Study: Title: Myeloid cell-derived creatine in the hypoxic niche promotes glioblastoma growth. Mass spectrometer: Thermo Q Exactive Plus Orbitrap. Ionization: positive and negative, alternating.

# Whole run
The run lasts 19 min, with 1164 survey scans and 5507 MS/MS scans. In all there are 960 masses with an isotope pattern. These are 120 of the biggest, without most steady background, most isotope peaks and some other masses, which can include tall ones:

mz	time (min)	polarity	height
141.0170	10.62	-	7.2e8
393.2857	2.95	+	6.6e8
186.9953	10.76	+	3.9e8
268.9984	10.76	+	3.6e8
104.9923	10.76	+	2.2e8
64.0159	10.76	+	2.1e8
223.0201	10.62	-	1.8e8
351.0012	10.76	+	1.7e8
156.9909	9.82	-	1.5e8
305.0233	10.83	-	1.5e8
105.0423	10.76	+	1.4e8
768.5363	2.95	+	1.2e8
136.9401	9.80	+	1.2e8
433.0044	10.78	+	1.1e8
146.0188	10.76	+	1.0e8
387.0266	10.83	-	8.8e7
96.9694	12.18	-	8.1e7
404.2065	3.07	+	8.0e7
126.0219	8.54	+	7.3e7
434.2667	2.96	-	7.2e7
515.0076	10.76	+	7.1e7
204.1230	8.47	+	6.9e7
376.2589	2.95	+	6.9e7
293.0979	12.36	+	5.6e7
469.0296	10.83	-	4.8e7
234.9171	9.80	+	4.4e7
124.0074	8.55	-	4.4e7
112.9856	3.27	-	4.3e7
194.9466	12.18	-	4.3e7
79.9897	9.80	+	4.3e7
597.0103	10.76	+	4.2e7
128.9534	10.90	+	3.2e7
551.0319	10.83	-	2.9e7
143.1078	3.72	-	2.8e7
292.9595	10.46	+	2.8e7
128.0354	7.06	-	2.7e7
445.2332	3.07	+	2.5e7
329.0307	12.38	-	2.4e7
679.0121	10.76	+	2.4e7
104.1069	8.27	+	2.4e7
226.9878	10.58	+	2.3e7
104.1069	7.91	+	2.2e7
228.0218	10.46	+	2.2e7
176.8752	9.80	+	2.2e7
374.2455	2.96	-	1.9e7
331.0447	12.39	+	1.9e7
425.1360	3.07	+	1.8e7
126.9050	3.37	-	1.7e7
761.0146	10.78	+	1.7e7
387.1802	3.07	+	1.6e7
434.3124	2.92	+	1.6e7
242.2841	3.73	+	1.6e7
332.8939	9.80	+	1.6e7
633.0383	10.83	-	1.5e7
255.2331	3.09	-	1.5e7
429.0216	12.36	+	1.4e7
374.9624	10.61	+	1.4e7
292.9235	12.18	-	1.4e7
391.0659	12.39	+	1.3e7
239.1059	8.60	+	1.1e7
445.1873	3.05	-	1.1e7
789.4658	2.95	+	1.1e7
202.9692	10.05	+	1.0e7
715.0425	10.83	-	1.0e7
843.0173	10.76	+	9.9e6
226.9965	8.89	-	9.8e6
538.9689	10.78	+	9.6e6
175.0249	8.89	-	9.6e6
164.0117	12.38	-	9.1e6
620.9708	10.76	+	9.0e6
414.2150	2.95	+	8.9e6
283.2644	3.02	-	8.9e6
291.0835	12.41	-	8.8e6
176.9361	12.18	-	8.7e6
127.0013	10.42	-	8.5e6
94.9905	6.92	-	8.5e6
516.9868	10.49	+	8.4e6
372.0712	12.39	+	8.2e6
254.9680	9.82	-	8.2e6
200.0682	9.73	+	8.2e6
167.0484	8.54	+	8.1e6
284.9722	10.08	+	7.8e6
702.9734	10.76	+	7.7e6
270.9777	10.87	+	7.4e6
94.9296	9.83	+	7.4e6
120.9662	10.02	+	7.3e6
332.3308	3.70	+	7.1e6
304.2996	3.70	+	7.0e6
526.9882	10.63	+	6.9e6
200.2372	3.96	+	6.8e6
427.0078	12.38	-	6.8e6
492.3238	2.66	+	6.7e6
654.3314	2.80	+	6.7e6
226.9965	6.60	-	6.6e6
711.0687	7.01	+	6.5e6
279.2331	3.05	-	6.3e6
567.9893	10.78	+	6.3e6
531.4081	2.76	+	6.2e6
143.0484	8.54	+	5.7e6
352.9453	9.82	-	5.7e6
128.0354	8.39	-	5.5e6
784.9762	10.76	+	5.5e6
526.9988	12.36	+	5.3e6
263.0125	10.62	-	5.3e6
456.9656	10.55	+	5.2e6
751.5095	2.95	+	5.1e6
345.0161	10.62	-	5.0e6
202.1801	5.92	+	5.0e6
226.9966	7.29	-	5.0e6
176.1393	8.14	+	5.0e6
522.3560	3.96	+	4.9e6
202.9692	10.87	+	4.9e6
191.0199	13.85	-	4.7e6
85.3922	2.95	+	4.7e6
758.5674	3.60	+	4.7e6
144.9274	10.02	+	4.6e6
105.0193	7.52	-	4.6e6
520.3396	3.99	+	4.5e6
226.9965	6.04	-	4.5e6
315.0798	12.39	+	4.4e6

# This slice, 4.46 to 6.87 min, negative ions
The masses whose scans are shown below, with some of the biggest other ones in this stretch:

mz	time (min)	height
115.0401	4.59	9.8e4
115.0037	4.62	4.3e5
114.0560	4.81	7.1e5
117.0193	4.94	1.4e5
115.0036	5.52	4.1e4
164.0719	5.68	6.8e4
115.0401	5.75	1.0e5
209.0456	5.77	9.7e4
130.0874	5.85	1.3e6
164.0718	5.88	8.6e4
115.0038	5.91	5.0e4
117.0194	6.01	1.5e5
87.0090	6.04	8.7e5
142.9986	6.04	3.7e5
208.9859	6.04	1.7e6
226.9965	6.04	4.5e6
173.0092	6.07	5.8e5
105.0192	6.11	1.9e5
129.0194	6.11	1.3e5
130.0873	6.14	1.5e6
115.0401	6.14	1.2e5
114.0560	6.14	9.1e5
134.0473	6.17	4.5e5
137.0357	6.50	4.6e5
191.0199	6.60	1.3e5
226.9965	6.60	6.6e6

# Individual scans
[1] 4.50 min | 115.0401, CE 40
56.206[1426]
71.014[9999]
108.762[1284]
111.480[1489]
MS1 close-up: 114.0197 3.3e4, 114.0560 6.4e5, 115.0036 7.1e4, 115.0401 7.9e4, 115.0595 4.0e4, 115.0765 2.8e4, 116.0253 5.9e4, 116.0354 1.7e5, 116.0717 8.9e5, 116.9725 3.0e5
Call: Ion C5H7O3-, likely [M-H]- of C5H8O3; structure open. A better scan would help confirm this. The spectrum may be mixed.
Peak assignments:
  71.014 C3H3O2- (C2H4O lost)
Candidates for C5H8O3 [M-H]-, with the chance of each:
  4-methyloxetane-2-carboxylic acid, CC1CC(C(=O)O)O1 0.07
  4-hydroxy-3-methylbut-2-enoic acid, CC(=CC(=O)O)CO 0.05
  2-Oxopentanoic acid, CCCC(=O)C(=O)O 0.04
  none of these 0.84

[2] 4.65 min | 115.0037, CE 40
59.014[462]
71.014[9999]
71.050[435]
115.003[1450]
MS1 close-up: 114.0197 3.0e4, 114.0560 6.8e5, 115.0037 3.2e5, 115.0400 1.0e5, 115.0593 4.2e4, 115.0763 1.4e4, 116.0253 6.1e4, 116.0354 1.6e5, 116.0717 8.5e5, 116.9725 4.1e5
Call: Ion C4H3O4-, likely [M-H]- of C4H4O4; structure open.
Peak assignments:
  59.014 C2H3O2- (C2O2 lost)
  71.014 C3H3O2- (CO2 lost)
  115.003 precursor
Candidates for C4H4O4 [M-H]-, with the chance of each:
  Fumaric acid, O=C(O)C=CC(=O)O 0.45
  none of these 0.55

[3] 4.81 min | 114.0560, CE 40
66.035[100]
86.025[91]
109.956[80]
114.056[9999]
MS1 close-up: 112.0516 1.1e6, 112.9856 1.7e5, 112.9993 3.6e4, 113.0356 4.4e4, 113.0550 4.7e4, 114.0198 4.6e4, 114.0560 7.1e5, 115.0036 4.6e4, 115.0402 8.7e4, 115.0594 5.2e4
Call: Ion C5H8NO2-, likely [M-H]- of C5H9NO2; structure open.
Peak assignments:
  66.035 C4H4N- (CH4O2 lost)
  86.025 C3H4NO2- (C2H4 lost)
  114.056 precursor

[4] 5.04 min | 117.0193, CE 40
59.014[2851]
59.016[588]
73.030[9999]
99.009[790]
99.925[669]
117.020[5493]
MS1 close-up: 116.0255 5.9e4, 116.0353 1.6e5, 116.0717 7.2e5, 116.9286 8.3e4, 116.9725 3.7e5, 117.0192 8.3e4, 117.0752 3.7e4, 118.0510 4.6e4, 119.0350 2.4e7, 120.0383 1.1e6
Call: Mass differences fit CO2 to 73.030. Fragments with one fitting formula: 99.009 C4H3O3-, 73.030 C3H5O2-, 59.014 C2H3O2-. No formula scored well. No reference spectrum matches. The spectrum may be mixed.

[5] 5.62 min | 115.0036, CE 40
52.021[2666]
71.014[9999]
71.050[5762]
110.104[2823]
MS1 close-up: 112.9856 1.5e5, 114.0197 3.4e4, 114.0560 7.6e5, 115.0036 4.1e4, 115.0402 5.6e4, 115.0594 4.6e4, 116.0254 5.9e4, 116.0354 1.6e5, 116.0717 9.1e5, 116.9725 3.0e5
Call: Ion C4H3O4-, likely [M-H]- of C4H4O4; structure open. The spectrum may be mixed.

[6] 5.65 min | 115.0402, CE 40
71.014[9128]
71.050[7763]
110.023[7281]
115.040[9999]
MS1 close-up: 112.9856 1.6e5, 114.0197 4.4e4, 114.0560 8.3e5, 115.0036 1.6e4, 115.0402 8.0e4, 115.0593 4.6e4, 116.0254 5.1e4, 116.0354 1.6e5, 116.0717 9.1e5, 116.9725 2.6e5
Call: Ion C5H7O3-, likely [M-H]- of C5H8O3; structure open.
Peak assignments:
  71.014 C3H3O2- (C2H4O lost)
  71.050 C4H7O- (CO2 lost)
  115.040 precursor
Candidates for C5H8O3 [M-H]-, with the chance of each:
  4-methyloxetane-2-carboxylic acid, CC1CC(C(=O)O)O1 0.28
  2-methyloxetane-3-carboxylic acid, CC1OCC1C(=O)O 0.12
  4-hydroxypent-2-enoic acid, CC(O)C=CC(=O)O 0.10
  none of these 0.50

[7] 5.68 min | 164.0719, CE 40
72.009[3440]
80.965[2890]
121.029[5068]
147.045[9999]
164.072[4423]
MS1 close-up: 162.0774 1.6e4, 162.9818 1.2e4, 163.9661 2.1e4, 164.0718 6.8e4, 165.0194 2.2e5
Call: [M-H]- of C9H11NO2; probably Phenylalanine, NC(Cc1ccccc1)C(=O)O or a near isomer.
Peak assignments:
  72.009 C2H2NO2- (C7H8 lost)
  121.029 C7H5O2- (C2H5N lost)
  147.045 C9H7O2- (NH3 lost)
  164.072 precursor
Candidates for C9H11NO2 [M-H]-, with the chance of each:
  Phenylalanine, NC(Cc1ccccc1)C(=O)O 0.47
  none of these 0.53

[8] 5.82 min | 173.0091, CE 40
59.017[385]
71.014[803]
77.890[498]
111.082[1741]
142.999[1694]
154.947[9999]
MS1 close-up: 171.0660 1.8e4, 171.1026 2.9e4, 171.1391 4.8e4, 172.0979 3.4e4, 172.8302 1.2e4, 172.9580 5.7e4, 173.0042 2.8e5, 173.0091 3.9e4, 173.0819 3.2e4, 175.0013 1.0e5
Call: Composition C6H5O6-; not identified further. Some main peaks are unassigned, so the spectrum may be mixed. The spectrum may be mixed.

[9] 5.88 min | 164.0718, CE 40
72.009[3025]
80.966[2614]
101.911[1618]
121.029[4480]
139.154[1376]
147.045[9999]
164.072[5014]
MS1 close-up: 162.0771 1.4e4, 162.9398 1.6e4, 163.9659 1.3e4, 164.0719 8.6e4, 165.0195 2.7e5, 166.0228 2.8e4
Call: [M-H]- of C9H11NO2; probably Phenylalanine, NC(Cc1ccccc1)C(=O)O or a near isomer.
Peak assignments:
  72.009 C2H2NO2- (C7H8 lost)
  121.029 C7H5O2- (C2H5N lost)
  147.045 C9H7O2- (NH3 lost)
  164.072 precursor
Candidates for C9H11NO2 [M-H]-, with the chance of each:
  Phenylalanine, NC(Cc1ccccc1)C(=O)O 0.46
  none of these 0.54

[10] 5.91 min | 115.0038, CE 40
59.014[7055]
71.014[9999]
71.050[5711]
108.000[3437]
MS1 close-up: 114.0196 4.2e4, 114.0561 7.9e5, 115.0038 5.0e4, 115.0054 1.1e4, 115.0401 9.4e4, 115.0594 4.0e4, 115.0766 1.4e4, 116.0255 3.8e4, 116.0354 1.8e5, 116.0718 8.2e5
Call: Tentatively Fumaric acid, O=C(O)C=CC(=O)O or a related isomer (C4H4O4, [M-H]-). The spectrum may be mixed.
Peak assignments:
  59.014 C2H3O2- (C2O2 lost)
  71.014 C3H3O2- (CO2 lost)
Candidates for C4H4O4 [M-H]-, with the chance of each:
  Fumaric acid, O=C(O)C=CC(=O)O 0.33
  none of these 0.67

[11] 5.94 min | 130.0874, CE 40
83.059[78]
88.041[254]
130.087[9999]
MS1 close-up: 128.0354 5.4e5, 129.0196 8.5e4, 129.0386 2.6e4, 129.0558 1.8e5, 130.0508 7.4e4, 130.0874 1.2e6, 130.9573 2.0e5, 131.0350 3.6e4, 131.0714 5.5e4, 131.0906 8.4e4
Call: Composition C6H12NO2-; not identified further. A better scan would help confirm this.
Peak assignments:
  88.041 C3H6NO2- (C3H6 lost)
  130.087 precursor

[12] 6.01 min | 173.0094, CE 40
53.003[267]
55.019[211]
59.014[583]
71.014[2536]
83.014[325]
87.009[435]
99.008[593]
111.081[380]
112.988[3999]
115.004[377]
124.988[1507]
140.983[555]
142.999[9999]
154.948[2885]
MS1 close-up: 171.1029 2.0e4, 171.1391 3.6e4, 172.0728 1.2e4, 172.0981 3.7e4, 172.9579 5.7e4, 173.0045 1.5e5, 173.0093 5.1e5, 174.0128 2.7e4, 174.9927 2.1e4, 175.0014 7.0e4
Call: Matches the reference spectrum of Dehydroascorbic acid. Formula C6H6O6, ion [M-H]-, structure O=C1OC(C(O)CO)C(=O)C1=O.
Peak assignments:
  55.019 C3H3O-
  59.014 C2H3O2- acetate or sugar cross-ring ion
  71.014 C3H3O2-
  83.014 C4H3O2- (C2H2O4 lost)
  87.009 C3H3O3- (C3H2O3 lost)
  99.008 C4H3O3- (C2H2O3 lost)
  112.988 C4HO4- (C2H4O2 lost)
  115.004 C4H3O4- (C2H2O2 lost)
  142.999 C5H3O5- (CH2O lost)

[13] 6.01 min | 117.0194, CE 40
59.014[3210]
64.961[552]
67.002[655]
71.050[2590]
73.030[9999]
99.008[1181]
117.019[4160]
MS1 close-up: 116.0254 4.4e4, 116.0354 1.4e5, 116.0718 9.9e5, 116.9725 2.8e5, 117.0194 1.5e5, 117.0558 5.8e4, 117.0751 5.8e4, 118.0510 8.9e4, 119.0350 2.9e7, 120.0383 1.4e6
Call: Composition C4H5O4-; not identified further.
Peak assignments:
  59.014 C2H3O2- (C2H2O2 lost)
  73.030 C3H5O2- (CO2 lost)
  99.008 C4H3O3- (H2O lost)
  117.019 precursor

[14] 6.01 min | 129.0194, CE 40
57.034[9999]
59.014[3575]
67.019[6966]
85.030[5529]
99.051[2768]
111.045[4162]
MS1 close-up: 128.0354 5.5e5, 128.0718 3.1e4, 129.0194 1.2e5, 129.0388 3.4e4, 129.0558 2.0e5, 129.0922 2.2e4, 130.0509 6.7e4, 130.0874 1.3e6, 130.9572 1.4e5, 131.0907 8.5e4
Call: Ion C5H5O4-, likely [M-H]- of C5H6O4; structure open.
Peak assignments:
  57.034 C3H5O- (C2O3 lost)
  59.014 C2H3O2- (C3H2O2 lost)
  67.019 C4H3O- (CH2O3 lost)
  85.030 C4H5O2- (CO2 lost)
Candidates for C5H6O4 [M-H]-, with the chance of each:
  3-hydroxy-2,3-dihydrofuran-5-carboxylic acid, O=C(O)C1=CC(O)CO1 0.07
  5-hydroxy-5-(hydroxymethyl)furan-2-one, O=C1C=CC(O)(CO)O1 0.05
  O=C(O)C(O)=CC=CO (in silico) 0.03
  none of these 0.85

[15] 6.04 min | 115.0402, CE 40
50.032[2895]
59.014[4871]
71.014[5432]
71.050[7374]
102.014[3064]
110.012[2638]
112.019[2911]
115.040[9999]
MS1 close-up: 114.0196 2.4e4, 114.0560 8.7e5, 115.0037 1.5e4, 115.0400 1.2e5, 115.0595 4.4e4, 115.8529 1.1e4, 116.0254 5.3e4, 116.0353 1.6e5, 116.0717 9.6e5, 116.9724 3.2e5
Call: Ion C5H7O3-, likely [M-H]- of C5H8O3; structure open.
Peak assignments:
  59.014 C2H3O2- (C3H4O lost)
  71.014 C3H3O2- (C2H4O lost)
  71.050 C4H7O- (CO2 lost)
  115.040 precursor
Candidates for C5H8O3 [M-H]-, with the chance of each:
  5-oxopentanoate, O=CCCCC(=O)O 0.14
  4-methyloxetane-2-carboxylic acid, CC1CC(C(=O)O)O1 0.12
  4-(1-hydroxyethyl)oxetan-2-one, CC(O)C1CC(=O)O1 0.05
  none of these 0.69

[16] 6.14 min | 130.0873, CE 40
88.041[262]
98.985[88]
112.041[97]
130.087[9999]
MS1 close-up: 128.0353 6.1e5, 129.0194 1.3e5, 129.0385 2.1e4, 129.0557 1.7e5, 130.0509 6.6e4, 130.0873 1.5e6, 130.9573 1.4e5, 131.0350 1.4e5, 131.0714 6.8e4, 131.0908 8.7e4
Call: Composition C6H12NO2-; not identified further.
Peak assignments:
  88.041 C3H6NO2- (C3H6 lost)
  130.087 precursor

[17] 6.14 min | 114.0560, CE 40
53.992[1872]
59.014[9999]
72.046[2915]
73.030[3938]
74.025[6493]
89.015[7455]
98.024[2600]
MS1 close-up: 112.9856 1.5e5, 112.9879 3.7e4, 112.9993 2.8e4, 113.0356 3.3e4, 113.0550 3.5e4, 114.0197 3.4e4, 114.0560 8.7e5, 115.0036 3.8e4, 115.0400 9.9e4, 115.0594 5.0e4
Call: Ion C5H8NO2-, likely [M-H]- of C5H9NO2; structure open.
Peak assignments:
  59.014 C2H3O2- (C3H5N lost)
  72.046 C3H6NO- (C2H2O lost)
  73.030 C3H5O2- (C2H3N lost)
  74.025 C2H4NO2- (C3H4 lost)
  98.024 C4H4NO2- (CH4 lost)
Candidates for C5H9NO2 [M-H]-, with the chance of each:
  N-Methyldiacetamide, CC(=O)N(C)C(C)=O 0.06
  2-(prop-1-en-2-ylamino)acetic acid, C=C(C)NCC(=O)O 0.06
  N-hydroxy-N-prop-1-en-2-ylacetamide, C=C(C)N(O)C(C)=O 0.03
  N-(2-oxopropyl)acetamide, CC(=O)CNC(C)=O 0.03
  none of these 0.82

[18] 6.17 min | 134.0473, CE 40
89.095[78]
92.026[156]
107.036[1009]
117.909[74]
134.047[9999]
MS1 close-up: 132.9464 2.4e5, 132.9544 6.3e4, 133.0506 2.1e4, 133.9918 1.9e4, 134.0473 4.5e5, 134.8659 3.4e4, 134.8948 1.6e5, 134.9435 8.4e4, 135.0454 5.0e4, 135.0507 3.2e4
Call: Composition C5H4N5-; not identified further.
Peak assignments:
  92.026 C4H2N3- (CH2N2 lost)
  107.036 C4H3N4- (HCN lost)
  134.047 precursor

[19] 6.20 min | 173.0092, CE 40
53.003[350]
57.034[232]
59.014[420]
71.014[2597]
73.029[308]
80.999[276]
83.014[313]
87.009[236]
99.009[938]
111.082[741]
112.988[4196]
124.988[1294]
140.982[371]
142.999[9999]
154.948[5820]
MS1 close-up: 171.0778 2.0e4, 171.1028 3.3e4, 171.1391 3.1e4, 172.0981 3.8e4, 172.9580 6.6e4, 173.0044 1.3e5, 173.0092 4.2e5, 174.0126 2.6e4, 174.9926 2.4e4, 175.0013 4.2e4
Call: Composition C6H5O6-; not identified further. Likely class: Lactones.
Peak assignments:
  59.014 C2H3O2-
  71.014 C3H3O2-
  99.009 C4H3O3- (C2H2O3 lost)
  112.988 C4HO4- (C2H4O2 lost)
  142.999 C5H3O5- (CH2O lost)

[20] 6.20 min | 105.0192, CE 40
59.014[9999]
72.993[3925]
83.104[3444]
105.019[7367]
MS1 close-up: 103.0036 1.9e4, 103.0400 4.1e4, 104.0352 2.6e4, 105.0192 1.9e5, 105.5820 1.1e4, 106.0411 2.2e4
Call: Composition C3H5O4-; not identified further.
Peak assignments:
  59.014 C2H3O2- (CH2O2 lost)
  72.993 C2HO3- (CH4O lost)
  105.019 precursor

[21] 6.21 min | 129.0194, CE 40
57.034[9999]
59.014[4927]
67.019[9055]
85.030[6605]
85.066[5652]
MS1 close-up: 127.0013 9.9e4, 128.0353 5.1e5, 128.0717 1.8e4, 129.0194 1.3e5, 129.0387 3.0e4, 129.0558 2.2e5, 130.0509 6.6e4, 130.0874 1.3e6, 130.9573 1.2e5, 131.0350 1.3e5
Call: Ion C5H5O4-, likely [M-H]- of C5H6O4; structure open.
Peak assignments:
  57.034 C3H5O- (C2O3 lost)
  59.014 C2H3O2- (C3H2O2 lost)
  67.019 C4H3O- (CH2O3 lost)
  85.030 C4H5O2- (CO2 lost)

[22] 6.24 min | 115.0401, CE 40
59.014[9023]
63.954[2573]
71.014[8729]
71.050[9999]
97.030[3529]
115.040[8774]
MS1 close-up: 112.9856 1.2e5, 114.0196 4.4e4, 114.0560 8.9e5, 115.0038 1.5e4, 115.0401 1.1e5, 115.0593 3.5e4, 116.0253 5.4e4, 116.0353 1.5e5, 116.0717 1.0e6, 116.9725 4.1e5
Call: Ion C5H7O3-, likely [M-H]- of C5H8O3; structure open.
Peak assignments:
  59.014 C2H3O2- (C3H4O lost)
  71.014 C3H3O2- (C2H4O lost)
  71.050 C4H7O- (CO2 lost)
  97.030 C5H5O2- (H2O lost)
  115.040 precursor
Candidates for C5H8O3 [M-H]-, with the chance of each:
  5-oxopentanoate, O=CCCCC(=O)O 0.34
  2-hydroperoxypent-1-en-3-one, C=C(OO)C(=O)CC 0.08
  2-methylbut-2-eneperoxoic acid, CC=C(C)C(=O)OO 0.07
  Levulinic acid, CC(=O)CCC(=O)O 0.03
  none of these 0.48

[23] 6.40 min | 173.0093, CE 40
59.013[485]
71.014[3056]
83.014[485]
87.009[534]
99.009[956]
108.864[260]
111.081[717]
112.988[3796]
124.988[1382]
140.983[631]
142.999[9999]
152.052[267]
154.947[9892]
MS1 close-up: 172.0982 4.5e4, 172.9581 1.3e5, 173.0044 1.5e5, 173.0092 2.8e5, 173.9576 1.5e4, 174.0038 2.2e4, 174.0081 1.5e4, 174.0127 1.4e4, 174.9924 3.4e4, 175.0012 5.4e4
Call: Composition C6H5O6-; not identified further. Likely class: Lactones.
Peak assignments:
  59.013 C2H3O2-
  71.014 C3H3O2-
  83.014 C4H3O2- (C2H2O4 lost)
  87.009 C3H3O3- (C3H2O3 lost)
  99.009 C4H3O3- (C2H2O3 lost)
  112.988 C4HO4- (C2H4O2 lost)
  142.999 C5H3O5- (CH2O lost)

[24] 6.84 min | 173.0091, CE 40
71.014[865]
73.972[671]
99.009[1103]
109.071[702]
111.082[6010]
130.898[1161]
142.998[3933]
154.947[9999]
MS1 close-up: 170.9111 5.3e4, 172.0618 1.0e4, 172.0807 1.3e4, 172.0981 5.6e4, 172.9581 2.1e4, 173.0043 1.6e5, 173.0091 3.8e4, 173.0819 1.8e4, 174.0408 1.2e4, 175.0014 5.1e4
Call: Composition C6H5O6-; not identified further. Some main peaks are unassigned, so the spectrum may be mixed. The spectrum may be mixed.

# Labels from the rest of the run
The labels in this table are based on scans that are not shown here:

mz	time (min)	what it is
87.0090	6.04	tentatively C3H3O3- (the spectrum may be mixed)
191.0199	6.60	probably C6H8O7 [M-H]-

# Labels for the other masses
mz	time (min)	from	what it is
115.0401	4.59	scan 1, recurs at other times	probably C5H8O3 [M-H]- (the spectrum may be mixed) (perhaps background, or a peak's tail)
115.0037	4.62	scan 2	probably C4H4O4 [M-H]-
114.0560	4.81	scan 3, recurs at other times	probably C5H9NO2 [M-H]- (perhaps background, or a peak's tail)
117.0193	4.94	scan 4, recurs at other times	no label (perhaps background, or a peak's tail)
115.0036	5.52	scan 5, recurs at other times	probably C4H4O4 [M-H]- (the spectrum may be mixed) (perhaps background, or a peak's tail)
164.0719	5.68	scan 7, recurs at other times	likely Phenylalanine or an isomer, C9H11NO2 [M-H]- (perhaps background, or a peak's tail)
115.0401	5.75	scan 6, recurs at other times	probably C5H8O3 [M-H]- (perhaps background, or a peak's tail)
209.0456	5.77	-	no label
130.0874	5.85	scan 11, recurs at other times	probably C6H12NO2- (perhaps background, or a peak's tail)
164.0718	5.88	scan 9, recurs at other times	likely Phenylalanine or an isomer, C9H11NO2 [M-H]- (perhaps background, or a peak's tail)
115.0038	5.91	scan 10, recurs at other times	tentatively Fumaric acid or an isomer, C4H4O4 [M-H]- (the spectrum may be mixed) (perhaps background, or a peak's tail)
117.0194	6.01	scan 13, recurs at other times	C4H5O4- (perhaps background, or a peak's tail)
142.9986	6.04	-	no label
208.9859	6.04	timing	probably [M+Cl]- of the molecule that gives 173.0092 (putatively Dehydroascorbic acid)
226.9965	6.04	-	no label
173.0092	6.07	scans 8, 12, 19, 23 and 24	putatively Dehydroascorbic acid, C6H6O6 [M-H]-
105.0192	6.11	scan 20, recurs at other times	C3H5O4- (perhaps background, or a peak's tail)
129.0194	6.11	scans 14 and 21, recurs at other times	probably C5H6O4 [M-H]- (perhaps background, or a peak's tail)
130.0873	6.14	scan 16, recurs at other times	C6H12NO2- (perhaps background, or a peak's tail)
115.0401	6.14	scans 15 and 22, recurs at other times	probably C5H8O3 [M-H]- (perhaps background, or a peak's tail)
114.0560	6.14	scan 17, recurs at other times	probably C5H9NO2 [M-H]- (perhaps background, or a peak's tail)
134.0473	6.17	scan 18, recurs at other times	C5H4N5- (perhaps background, or a peak's tail)
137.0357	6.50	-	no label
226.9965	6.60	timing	probably [M+Cl]- of the molecule that gives 191.0199 (C6H8O7)

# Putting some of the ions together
- At 6.07 min, 2 masses probably come from one molecule, putatively Dehydroascorbic acid (C6H6O6): 173.0092 [M-H]- and 208.9859 [M+Cl]-.
- At 6.60 min, 2 masses probably come from one molecule, C6H8O7: 191.0199 [M-H]- and 226.9965 [M+Cl]-.